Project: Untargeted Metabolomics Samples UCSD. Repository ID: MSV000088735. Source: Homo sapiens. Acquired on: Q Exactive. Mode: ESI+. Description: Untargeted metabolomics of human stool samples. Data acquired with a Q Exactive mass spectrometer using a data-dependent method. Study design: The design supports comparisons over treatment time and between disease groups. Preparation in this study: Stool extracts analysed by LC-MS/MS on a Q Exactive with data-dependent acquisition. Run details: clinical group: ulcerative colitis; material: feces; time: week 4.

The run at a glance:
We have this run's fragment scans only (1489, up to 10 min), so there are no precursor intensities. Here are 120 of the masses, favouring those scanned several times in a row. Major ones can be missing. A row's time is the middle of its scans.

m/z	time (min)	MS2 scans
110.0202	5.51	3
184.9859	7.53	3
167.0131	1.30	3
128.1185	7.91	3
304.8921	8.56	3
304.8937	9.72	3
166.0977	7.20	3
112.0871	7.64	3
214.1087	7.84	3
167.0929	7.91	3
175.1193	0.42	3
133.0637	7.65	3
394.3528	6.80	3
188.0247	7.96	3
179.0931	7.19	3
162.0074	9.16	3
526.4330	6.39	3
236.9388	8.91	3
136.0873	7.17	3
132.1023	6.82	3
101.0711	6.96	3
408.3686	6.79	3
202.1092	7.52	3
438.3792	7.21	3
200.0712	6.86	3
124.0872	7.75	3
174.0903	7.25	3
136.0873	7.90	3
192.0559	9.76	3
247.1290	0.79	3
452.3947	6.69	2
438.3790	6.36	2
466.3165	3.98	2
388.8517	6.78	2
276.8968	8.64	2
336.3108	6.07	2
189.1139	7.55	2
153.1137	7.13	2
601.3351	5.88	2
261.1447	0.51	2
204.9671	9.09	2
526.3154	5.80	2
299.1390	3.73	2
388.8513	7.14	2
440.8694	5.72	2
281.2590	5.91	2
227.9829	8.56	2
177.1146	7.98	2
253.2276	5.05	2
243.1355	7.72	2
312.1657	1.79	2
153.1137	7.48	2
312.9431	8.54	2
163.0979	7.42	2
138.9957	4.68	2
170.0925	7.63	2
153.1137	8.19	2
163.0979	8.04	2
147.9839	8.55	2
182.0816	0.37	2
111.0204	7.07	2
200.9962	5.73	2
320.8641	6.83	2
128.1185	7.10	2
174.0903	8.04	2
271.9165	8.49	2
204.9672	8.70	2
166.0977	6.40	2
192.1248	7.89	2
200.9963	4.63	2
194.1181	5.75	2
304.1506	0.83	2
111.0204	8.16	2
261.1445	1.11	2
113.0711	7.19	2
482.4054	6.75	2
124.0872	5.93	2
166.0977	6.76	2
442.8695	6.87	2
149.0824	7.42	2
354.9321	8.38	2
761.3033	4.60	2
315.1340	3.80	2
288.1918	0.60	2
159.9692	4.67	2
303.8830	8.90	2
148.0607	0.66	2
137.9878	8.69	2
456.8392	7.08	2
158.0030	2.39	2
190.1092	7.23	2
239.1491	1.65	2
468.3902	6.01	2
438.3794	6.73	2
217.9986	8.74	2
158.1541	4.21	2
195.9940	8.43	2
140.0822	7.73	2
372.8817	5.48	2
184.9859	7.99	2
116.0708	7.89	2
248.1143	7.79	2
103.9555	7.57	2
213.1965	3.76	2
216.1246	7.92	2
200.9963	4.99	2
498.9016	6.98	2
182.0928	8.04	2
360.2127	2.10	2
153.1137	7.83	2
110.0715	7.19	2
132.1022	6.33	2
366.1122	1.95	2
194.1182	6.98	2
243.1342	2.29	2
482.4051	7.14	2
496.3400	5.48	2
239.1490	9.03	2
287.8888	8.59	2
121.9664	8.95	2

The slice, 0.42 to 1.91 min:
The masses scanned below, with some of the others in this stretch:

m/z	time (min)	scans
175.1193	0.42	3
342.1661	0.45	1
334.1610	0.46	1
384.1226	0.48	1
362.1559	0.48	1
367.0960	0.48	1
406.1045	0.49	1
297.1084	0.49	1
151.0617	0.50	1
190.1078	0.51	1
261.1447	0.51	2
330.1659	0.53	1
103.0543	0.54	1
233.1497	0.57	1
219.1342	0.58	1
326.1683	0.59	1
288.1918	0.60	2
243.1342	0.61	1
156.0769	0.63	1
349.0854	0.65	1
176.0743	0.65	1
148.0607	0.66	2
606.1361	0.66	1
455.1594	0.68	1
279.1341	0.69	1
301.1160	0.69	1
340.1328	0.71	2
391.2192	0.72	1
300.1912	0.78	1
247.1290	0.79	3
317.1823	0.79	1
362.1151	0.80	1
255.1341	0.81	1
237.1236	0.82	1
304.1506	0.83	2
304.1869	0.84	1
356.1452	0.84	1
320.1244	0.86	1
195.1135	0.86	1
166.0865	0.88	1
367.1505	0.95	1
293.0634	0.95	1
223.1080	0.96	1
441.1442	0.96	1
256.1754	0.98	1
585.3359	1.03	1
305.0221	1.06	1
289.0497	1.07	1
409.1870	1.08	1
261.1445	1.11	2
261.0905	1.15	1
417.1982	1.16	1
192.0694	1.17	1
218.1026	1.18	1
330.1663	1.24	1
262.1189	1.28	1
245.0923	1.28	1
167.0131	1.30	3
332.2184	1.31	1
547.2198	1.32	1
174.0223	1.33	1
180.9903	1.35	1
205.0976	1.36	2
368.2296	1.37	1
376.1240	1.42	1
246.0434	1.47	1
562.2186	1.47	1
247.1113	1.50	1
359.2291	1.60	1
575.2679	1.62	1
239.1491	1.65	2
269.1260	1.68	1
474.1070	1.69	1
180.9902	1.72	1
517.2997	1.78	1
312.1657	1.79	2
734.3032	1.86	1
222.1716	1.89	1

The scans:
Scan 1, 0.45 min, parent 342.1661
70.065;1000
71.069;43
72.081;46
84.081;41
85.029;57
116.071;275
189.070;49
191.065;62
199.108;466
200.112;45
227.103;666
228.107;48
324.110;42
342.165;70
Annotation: [M+H]+ of C15H23N3O6; probably Pro-Glu-Pro, O=C(O)CCC(NC(=O)C1CCCN1)C(=O)N1CCCC1C(=O)O or a near isomer. (p = 0.72) Class: Polypeptides.

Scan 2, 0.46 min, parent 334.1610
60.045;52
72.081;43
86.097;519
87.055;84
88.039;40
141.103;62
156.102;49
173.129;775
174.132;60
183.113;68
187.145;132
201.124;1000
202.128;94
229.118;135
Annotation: C13H24N3O7+; most likely C13H23N3O7 as [M+H]+. No structure assigned. (p = 0.97). Class: Polypeptides.
Structure candidates for C13H23N3O7 [M+H]+, most likely first:
- Ser-Leu-Asp, CC(C)CC(NC(=O)C(N)CO)C(=O)NC(CC(=O)O)C(=O)O (11%)
- Ser-Ile-Asp, CCC(C)C(NC(=O)C(N)CO)C(=O)NC(CC(=O)O)C(=O)O (3%)
- not listed (86%)

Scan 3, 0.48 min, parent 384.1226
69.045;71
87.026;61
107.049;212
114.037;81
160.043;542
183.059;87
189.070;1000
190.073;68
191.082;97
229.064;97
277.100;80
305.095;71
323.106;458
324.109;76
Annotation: [M+H]+ of C16H21N3O6S; a weak lead is amoxicilloic acid, CC1(C)SC(C(NC(=O)C(N)c2ccc(O)cc2)C(=O)O)NC1C(=O)O or something close to it. (p = 0.58)

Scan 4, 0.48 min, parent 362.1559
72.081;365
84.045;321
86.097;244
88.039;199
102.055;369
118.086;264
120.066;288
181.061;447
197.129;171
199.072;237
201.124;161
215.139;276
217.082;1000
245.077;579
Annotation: [M+H]+ of C14H23N3O8; a weak lead is Asp-Glu-Val, CC(C)C(NC(=O)C(CCC(=O)O)NC(=O)C(N)CC(=O)O)C(=O)O or something close to it. (p = 0.63)

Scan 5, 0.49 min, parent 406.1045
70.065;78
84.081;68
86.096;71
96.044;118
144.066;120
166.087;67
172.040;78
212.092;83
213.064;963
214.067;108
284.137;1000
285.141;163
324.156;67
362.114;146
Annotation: Comes out with scan 3, and together they fit one molecule, C16H21N3O6S, as [M+H]+ there and [M+Na]+ here. So this ion is probably C16H21N3NaO6S+.
Structure candidates for C16H21N3O6S [M+Na]+, most likely first:
- amoxicilloic acid, CC1(C)SC(C(NC(=O)C(N)c2ccc(O)cc2)C(=O)O)NC1C(=O)O (45%)
- not listed (55%)

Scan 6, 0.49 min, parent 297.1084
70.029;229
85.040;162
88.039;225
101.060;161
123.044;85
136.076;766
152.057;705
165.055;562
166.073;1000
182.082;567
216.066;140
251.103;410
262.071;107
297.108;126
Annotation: Ion formula C13H17N2O6+; adduct and structure open. (p = 0.93) Class: Carboxylic acids and derivatives.

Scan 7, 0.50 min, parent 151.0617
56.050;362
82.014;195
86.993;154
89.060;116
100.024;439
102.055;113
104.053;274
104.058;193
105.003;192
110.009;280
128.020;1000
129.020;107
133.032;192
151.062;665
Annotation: Ion formula C5H12NO2S+; adduct and structure open. The selected precursor is its M+1 isotope peak.

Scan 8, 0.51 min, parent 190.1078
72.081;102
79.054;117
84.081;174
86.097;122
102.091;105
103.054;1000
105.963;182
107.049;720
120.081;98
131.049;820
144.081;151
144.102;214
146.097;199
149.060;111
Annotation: Ion formula C8H16NO4+; adduct and structure open.

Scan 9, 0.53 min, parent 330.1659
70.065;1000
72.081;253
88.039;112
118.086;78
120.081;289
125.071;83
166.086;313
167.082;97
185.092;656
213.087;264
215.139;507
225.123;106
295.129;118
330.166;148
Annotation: [M+H]+ of C14H23N3O6; a weak lead is Asp-Pro-Val, CC(C)C(NC(=O)C1CCCN1C(=O)C(N)CC(=O)O)C(=O)O or something close to it. (p = 0.66) Class: Carboxylic acids and derivatives.

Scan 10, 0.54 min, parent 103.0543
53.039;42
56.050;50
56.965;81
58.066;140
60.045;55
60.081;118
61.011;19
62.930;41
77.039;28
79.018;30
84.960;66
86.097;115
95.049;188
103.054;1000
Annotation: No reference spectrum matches. Formula: undetermined. Low-mass fragments fit 77.039 C6H5+, 53.039 C4H5+.

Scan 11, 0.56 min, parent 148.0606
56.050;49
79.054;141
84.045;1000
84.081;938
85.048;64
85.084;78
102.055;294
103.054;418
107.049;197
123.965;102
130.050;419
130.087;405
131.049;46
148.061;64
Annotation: Best structure, with high confidence: glutamic acid, NC(CCC(=O)O)C(=O)O (C5H9NO4, [M+H]+).

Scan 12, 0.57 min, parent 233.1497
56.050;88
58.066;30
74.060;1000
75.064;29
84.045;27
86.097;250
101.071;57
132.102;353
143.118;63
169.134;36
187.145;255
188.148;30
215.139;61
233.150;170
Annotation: C10H21N2O4+; most likely C10H20N2O4 as [M+H]+. No structure assigned. (p = 0.98)

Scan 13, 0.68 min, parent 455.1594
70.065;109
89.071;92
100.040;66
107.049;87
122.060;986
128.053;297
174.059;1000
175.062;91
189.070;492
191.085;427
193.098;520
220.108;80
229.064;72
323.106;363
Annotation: C19H27N4O7S+; most likely C19H26N4O7S as [M+H]+. No structure assigned. (p = 0.80).
Structure candidates for C19H26N4O7S [M+H]+, most likely first:
- CC(N)C(=O)NC(C(=O)NC(C(=O)O)C1NC(C(=O)O)C(C)(C)S1)c1ccc(O)cc1 (in silico) (10%)
- not listed (90%)

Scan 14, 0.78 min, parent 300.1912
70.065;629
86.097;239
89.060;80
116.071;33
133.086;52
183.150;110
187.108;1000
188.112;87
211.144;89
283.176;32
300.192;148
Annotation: C14H26N3O4+; most likely C14H25N3O4 as [M+H]+. No structure assigned. (p = 0.99).
Structure candidates for C14H25N3O4 [M+H]+, most likely first:
- Ile-Pro-Ala, CCC(C)C(N)C(=O)N1CCCC1C(=O)NC(C)C(=O)O (16%)
- Leu-Pro-Ala, CC(C)CC(N)C(=O)N1CCCC1C(=O)NC(C)C(=O)O (11%)
- not listed (73%)

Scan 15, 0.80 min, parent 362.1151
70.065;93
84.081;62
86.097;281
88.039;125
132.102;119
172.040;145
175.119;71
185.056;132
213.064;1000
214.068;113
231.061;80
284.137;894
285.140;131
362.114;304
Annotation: Tentatively CC1(C)SC(CNC(=O)C(N)c2ccc(O)cc2)NC1C(=O)O (C15H21N3O4S, [M+Na]+). (p = 0.52).
Structure candidates for C15H21N3O4S [M+Na]+, most likely first:
- CC1(C)SC(CNC(=O)C(N)c2ccc(O)cc2)NC1C(=O)O (52%)
- not listed (48%)

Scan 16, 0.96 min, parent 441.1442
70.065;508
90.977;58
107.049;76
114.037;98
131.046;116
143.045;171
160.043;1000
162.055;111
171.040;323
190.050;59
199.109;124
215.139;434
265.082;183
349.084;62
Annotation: Ion formula probably C18H25N4O7S+. Another ion of the same compound would help confirm this. (p = 0.82)

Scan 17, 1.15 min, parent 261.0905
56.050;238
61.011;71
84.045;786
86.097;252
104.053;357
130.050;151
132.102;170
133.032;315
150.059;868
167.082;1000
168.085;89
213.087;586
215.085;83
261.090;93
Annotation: Neutral formula C10H16N2O4S ([M+H]+); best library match PyroGlu-Met, SMILES CSCCC(NC(=O)C1CCC(=O)N1)C(=O)O.

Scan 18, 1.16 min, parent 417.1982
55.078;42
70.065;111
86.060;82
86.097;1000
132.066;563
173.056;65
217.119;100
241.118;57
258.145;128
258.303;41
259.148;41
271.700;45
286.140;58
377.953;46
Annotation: C17H29N4O8+; most likely C17H28N4O8 as [M+H]+. No structure assigned. (p = 0.97). Class: Carboxylic acids and derivatives.
Structure candidates for C17H28N4O8 [M+H]+, most likely first:
- CCC(C)C(NC(=O)C(CC(=O)O)NC(=O)CN)C(=O)N1CC(O)CC1C(=O)O (in silico) (15%)
- CC(C)CC(NC(=O)C(CC(=O)O)NC(=O)CN)C(=O)N1CC(O)CC1C(=O)O (in silico) (4%)
- not listed (81%)

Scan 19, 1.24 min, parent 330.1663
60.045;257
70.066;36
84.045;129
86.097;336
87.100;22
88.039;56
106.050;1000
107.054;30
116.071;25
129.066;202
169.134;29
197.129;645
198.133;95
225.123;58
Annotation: Ion formula C14H24N3O6+; adduct and structure open. (p = 1.00). Class: Carboxylic acids and derivatives.
Structure candidates, most likely first:
- Glu-Leu-Ser, CC(C)CC(NC(=O)C(N)CCC(=O)O)C(=O)NC(CO)C(=O)O as [M+H-H2O]+ (12%)
- CC(C)CC(NC(=O)C1CCC(=O)N1)C(=O)NC(CO)C(=O)O as [M+H]+ (in silico) (7%)
- Glu-Ile-Ser, CCC(C)C(NC(=O)C(N)CCC(=O)O)C(=O)NC(CO)C(=O)O as [M+H-H2O]+ (4%)
- not listed (77%)

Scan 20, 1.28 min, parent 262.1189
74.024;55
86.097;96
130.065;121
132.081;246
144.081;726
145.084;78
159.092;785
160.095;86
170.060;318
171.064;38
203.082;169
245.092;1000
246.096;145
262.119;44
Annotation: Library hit: Trp-gly; C13H15N3O3; [M+H]+; NC(Cc1c[nH]c2ccccc12)C(=O)NCC(=O)O. No standard was run, so an isomer is possible.

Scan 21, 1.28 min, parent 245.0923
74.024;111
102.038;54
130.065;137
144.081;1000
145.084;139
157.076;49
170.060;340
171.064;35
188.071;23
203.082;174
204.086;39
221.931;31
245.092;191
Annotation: Comes out with scan 20, and together they fit one molecule, C13H15N3O3, as [M+H]+ there and [M+H-NH3]+ here. The ion is then C13H13N2O3+.

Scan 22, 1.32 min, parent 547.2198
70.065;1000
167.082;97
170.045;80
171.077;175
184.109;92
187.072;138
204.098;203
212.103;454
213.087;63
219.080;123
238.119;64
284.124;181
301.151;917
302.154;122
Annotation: C21H35N6O9S+; most likely C21H34N6O9S as [M+H]+. No structure assigned. (p = 0.92). Class: Polypeptides.
Structure candidates for C21H34N6O9S [M+H]+, most likely first:
- CSCCC(NC(=O)C(N)CC(=O)O)C(=O)N1CCCC1C(=O)NC(CC(N)=O)C(=O)NC(C)C(=O)O (in silico) (14%)
- CSCCC(N)C(=O)NC(CC(=O)O)C(=O)N1CCCC1C(=O)NC(CC(N)=O)C(=O)NC(C)C(=O)O (in silico) (3%)
- not listed (83%)

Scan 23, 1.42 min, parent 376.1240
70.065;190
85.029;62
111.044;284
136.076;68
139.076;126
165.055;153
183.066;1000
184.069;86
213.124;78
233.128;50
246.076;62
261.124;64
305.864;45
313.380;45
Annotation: C15H22NO10+; most likely C15H18O10 as [M+NH4]+. No structure assigned. (p = 0.94)

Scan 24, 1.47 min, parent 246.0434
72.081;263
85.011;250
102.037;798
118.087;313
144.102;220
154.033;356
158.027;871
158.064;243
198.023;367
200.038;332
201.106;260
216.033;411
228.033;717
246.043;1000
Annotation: C9H12NO5S+; most likely C9H11NO5S as [M+H]+. No structure assigned. (p = 0.78)

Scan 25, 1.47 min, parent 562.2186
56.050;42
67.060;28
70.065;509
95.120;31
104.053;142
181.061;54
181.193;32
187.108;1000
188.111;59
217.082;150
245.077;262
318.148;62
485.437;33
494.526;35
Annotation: C22H36N5O10S+; most likely C22H35N5O10S as [M+H]+. No structure assigned. (p = 0.99). Class: Polypeptides.
Structure candidates for C22H35N5O10S [M+H]+, most likely first:
- CSCCC(NC(=O)C(CCC(=O)O)NC(=O)C(N)CC(=O)O)C(=O)N1CCCC1C(=O)NC(C)C(=O)O (in silico) (16%)
- not listed (84%)

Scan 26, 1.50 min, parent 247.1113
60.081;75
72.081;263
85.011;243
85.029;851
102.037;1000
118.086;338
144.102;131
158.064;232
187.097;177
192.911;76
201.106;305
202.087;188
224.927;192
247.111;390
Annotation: C10H19N2O3S+; most likely C10H18N2O3S as [M+H]+. No structure assigned. (p = 0.94). Class: Carboxylic acids and derivatives.
Structure candidates for C10H18N2O3S [M+H]+, most likely first:
- CC1NC(C(=O)NC(C(=O)O)C(C)C)CS1 (in silico) (4%)
- C=CSCC(N)C(=O)NC(C(=O)O)C(C)C (in silico) (4%)
- CC(C)C(NC(=O)C1CC(S)CN1)C(=O)O (3%)
- not listed (89%)

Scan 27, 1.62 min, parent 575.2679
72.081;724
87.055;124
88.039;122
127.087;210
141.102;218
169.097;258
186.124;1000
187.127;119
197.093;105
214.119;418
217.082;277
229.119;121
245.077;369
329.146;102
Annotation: C23H39N6O11+; most likely C23H38N6O11 as [M+H]+. No structure assigned. (p = 0.99). Class: Polypeptides.
Structure candidates for C23H38N6O11 [M+H]+, most likely first:
- CC(C)C(NC(=O)C(CCC(=O)O)NC(=O)C(CC(=O)O)NC(=O)C(NC(=O)C(N)CC(N)=O)C(C)C)C(=O)O (in silico) (21%)
- not listed (79%)

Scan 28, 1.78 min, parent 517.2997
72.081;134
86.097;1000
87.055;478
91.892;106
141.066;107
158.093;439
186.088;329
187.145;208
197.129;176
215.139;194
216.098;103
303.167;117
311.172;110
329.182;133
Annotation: C22H41N6O8+; most likely C22H40N6O8 as [M+H]+. No structure assigned. (p = 0.91). Class: Carboxylic acids and derivatives.
Structure candidates for C22H40N6O8 [M+H]+, most likely first:
- CC(C)CC(N)C(=O)NC(C(=O)NC(CC(N)=O)C(=O)NC(C)C(=O)NC(C(=O)O)C(C)C)C(C)O (in silico) (10%)
- not listed (90%)

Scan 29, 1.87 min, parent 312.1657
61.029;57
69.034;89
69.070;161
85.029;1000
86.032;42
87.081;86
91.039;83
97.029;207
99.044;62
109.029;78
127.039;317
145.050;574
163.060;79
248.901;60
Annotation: C12H26NO8+; most likely C12H22O8 as [M+NH4]+. No structure assigned. (p = 0.97)

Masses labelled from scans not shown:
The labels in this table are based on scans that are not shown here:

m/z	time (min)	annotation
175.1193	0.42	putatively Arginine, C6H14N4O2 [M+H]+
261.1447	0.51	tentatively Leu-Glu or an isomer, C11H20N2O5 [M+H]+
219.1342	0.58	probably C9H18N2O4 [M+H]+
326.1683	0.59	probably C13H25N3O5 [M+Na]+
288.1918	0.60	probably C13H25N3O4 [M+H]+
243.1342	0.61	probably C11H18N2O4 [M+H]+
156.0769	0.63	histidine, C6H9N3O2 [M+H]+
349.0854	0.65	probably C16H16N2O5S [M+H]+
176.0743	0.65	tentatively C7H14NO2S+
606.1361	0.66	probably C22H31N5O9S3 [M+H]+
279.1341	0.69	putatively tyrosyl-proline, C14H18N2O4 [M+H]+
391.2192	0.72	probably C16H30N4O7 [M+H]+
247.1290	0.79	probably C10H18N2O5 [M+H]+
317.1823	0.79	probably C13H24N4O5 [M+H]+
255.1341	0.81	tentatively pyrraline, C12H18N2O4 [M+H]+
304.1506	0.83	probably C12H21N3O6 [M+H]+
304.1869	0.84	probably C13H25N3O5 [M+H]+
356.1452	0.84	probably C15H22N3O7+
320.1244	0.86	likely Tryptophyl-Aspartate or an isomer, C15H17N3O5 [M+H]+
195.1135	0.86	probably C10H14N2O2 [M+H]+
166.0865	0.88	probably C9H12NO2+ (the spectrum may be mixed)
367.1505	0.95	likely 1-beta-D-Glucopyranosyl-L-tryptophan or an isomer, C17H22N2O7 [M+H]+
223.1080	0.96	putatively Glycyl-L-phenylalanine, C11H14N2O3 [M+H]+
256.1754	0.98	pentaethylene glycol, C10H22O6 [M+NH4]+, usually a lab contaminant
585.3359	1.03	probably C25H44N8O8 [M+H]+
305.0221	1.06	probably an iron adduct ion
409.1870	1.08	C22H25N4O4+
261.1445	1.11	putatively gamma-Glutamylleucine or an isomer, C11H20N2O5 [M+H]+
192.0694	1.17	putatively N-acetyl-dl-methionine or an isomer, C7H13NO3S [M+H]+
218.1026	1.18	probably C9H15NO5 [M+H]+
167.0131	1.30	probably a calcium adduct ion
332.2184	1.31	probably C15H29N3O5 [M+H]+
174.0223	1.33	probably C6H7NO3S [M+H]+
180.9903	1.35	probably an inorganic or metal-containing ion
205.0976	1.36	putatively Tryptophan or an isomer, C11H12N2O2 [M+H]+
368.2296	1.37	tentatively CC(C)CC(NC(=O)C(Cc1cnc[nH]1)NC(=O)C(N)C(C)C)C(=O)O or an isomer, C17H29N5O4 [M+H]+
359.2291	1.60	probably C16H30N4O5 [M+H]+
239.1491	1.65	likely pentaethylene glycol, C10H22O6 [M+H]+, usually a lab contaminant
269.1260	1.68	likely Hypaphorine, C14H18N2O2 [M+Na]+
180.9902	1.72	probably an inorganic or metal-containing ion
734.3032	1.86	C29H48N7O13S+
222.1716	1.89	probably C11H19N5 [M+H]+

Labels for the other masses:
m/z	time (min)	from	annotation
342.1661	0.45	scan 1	likely Pro-Glu-Pro or an isomer, C15H23N3O6 [M+H]+
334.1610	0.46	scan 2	probably C13H23N3O7 [M+H]+
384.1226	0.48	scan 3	tentatively amoxicilloic acid or an isomer, C16H21N3O6S [M+H]+
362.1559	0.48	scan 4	tentatively Asp-Glu-Val or an isomer, C14H23N3O8 [M+H]+
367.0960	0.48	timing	probably [M+H-NH3]+ of the molecule that gives 384.1226 (tentatively amoxicilloic acid or an isomer)
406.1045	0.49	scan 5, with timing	probably [M+Na]+ of the molecule that gives 384.1226 (tentatively amoxicilloic acid or an isomer)
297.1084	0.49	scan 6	C13H17N2O6+
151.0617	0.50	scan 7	perhaps an isotope peak of C5H12NO2S+
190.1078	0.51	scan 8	probably C8H16NO4+
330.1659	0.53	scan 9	tentatively Asp-Pro-Val or an isomer, C14H23N3O6 [M+H]+
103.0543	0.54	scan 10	no label
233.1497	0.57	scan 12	probably C10H20N2O4 [M+H]+
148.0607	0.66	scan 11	likely glutamic acid, C5H9NO4 [M+H]+
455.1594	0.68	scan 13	probably C19H26N4O7S [M+H]+
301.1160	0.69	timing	probably [M+Na]+ of the molecule that gives 279.1341 (putatively tyrosyl-proline)
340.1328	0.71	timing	probably [M+H]+ of the molecule that gives 362.1151 (tentatively CC1(C)SC(CNC(=O)C(N)c2ccc(O)cc2)NC1C(=O)O)
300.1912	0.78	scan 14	probably C14H25N3O4 [M+H]+
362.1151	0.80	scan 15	tentatively CC1(C)SC(CNC(=O)C(N)c2ccc(O)cc2)NC1C(=O)O, C15H21N3O4S [M+Na]+
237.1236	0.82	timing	probably [M+H-H2O]+ of the molecule that gives 255.1341 (tentatively pyrraline)
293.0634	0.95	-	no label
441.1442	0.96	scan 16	tentatively C18H25N4O7S+
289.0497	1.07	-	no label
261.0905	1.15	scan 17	putatively PyroGlu-Met, C10H16N2O4S [M+H]+
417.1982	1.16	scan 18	probably C17H28N4O8 [M+H]+
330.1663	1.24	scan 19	C14H24N3O6+
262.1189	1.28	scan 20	putatively Trp-gly, C13H15N3O3 [M+H]+
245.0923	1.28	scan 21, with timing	probably [M+H-NH3]+ of the molecule that gives 262.1189 (putatively Trp-gly)
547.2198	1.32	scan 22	probably C21H34N6O9S [M+H]+
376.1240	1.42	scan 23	probably C15H18O10 [M+NH4]+
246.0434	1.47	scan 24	probably C9H11NO5S [M+H]+
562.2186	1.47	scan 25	probably C22H35N5O10S [M+H]+
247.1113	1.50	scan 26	probably C10H18N2O3S [M+H]+
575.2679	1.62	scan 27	probably C23H38N6O11 [M+H]+
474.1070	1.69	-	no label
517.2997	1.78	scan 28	probably C22H40N6O8 [M+H]+
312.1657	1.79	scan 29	probably C12H22O8 [M+NH4]+

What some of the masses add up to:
- At 0.48 min, 3 masses probably come from one molecule, tentatively amoxicilloic acid or an isomer (C16H21N3O6S): 384.1226 [M+H]+, 406.1045 [M+Na]+ and 367.0960 [M+H-NH3]+.
- At 0.69 min, 2 masses probably come from one molecule, putatively tyrosyl-proline (C14H18N2O4): 279.1341 [M+H]+ and 301.1160 [M+Na]+.
- At 0.80 min, 2 masses probably come from one molecule, tentatively CC1(C)SC(CNC(=O)C(N)c2ccc(O)cc2)NC1C(=O)O (C15H21N3O4S): 362.1151 [M+Na]+ and 340.1328 [M+H]+.
- At 0.81 min, 2 masses probably come from one molecule, tentatively pyrraline (C12H18N2O4): 255.1341 [M+H]+ and 237.1236 [M+H-H2O]+.
- At 1.28 min, 2 masses probably come from one molecule, putatively Trp-gly (C13H15N3O3): 262.1189 [M+H]+ and 245.0923 [M+H-NH3]+.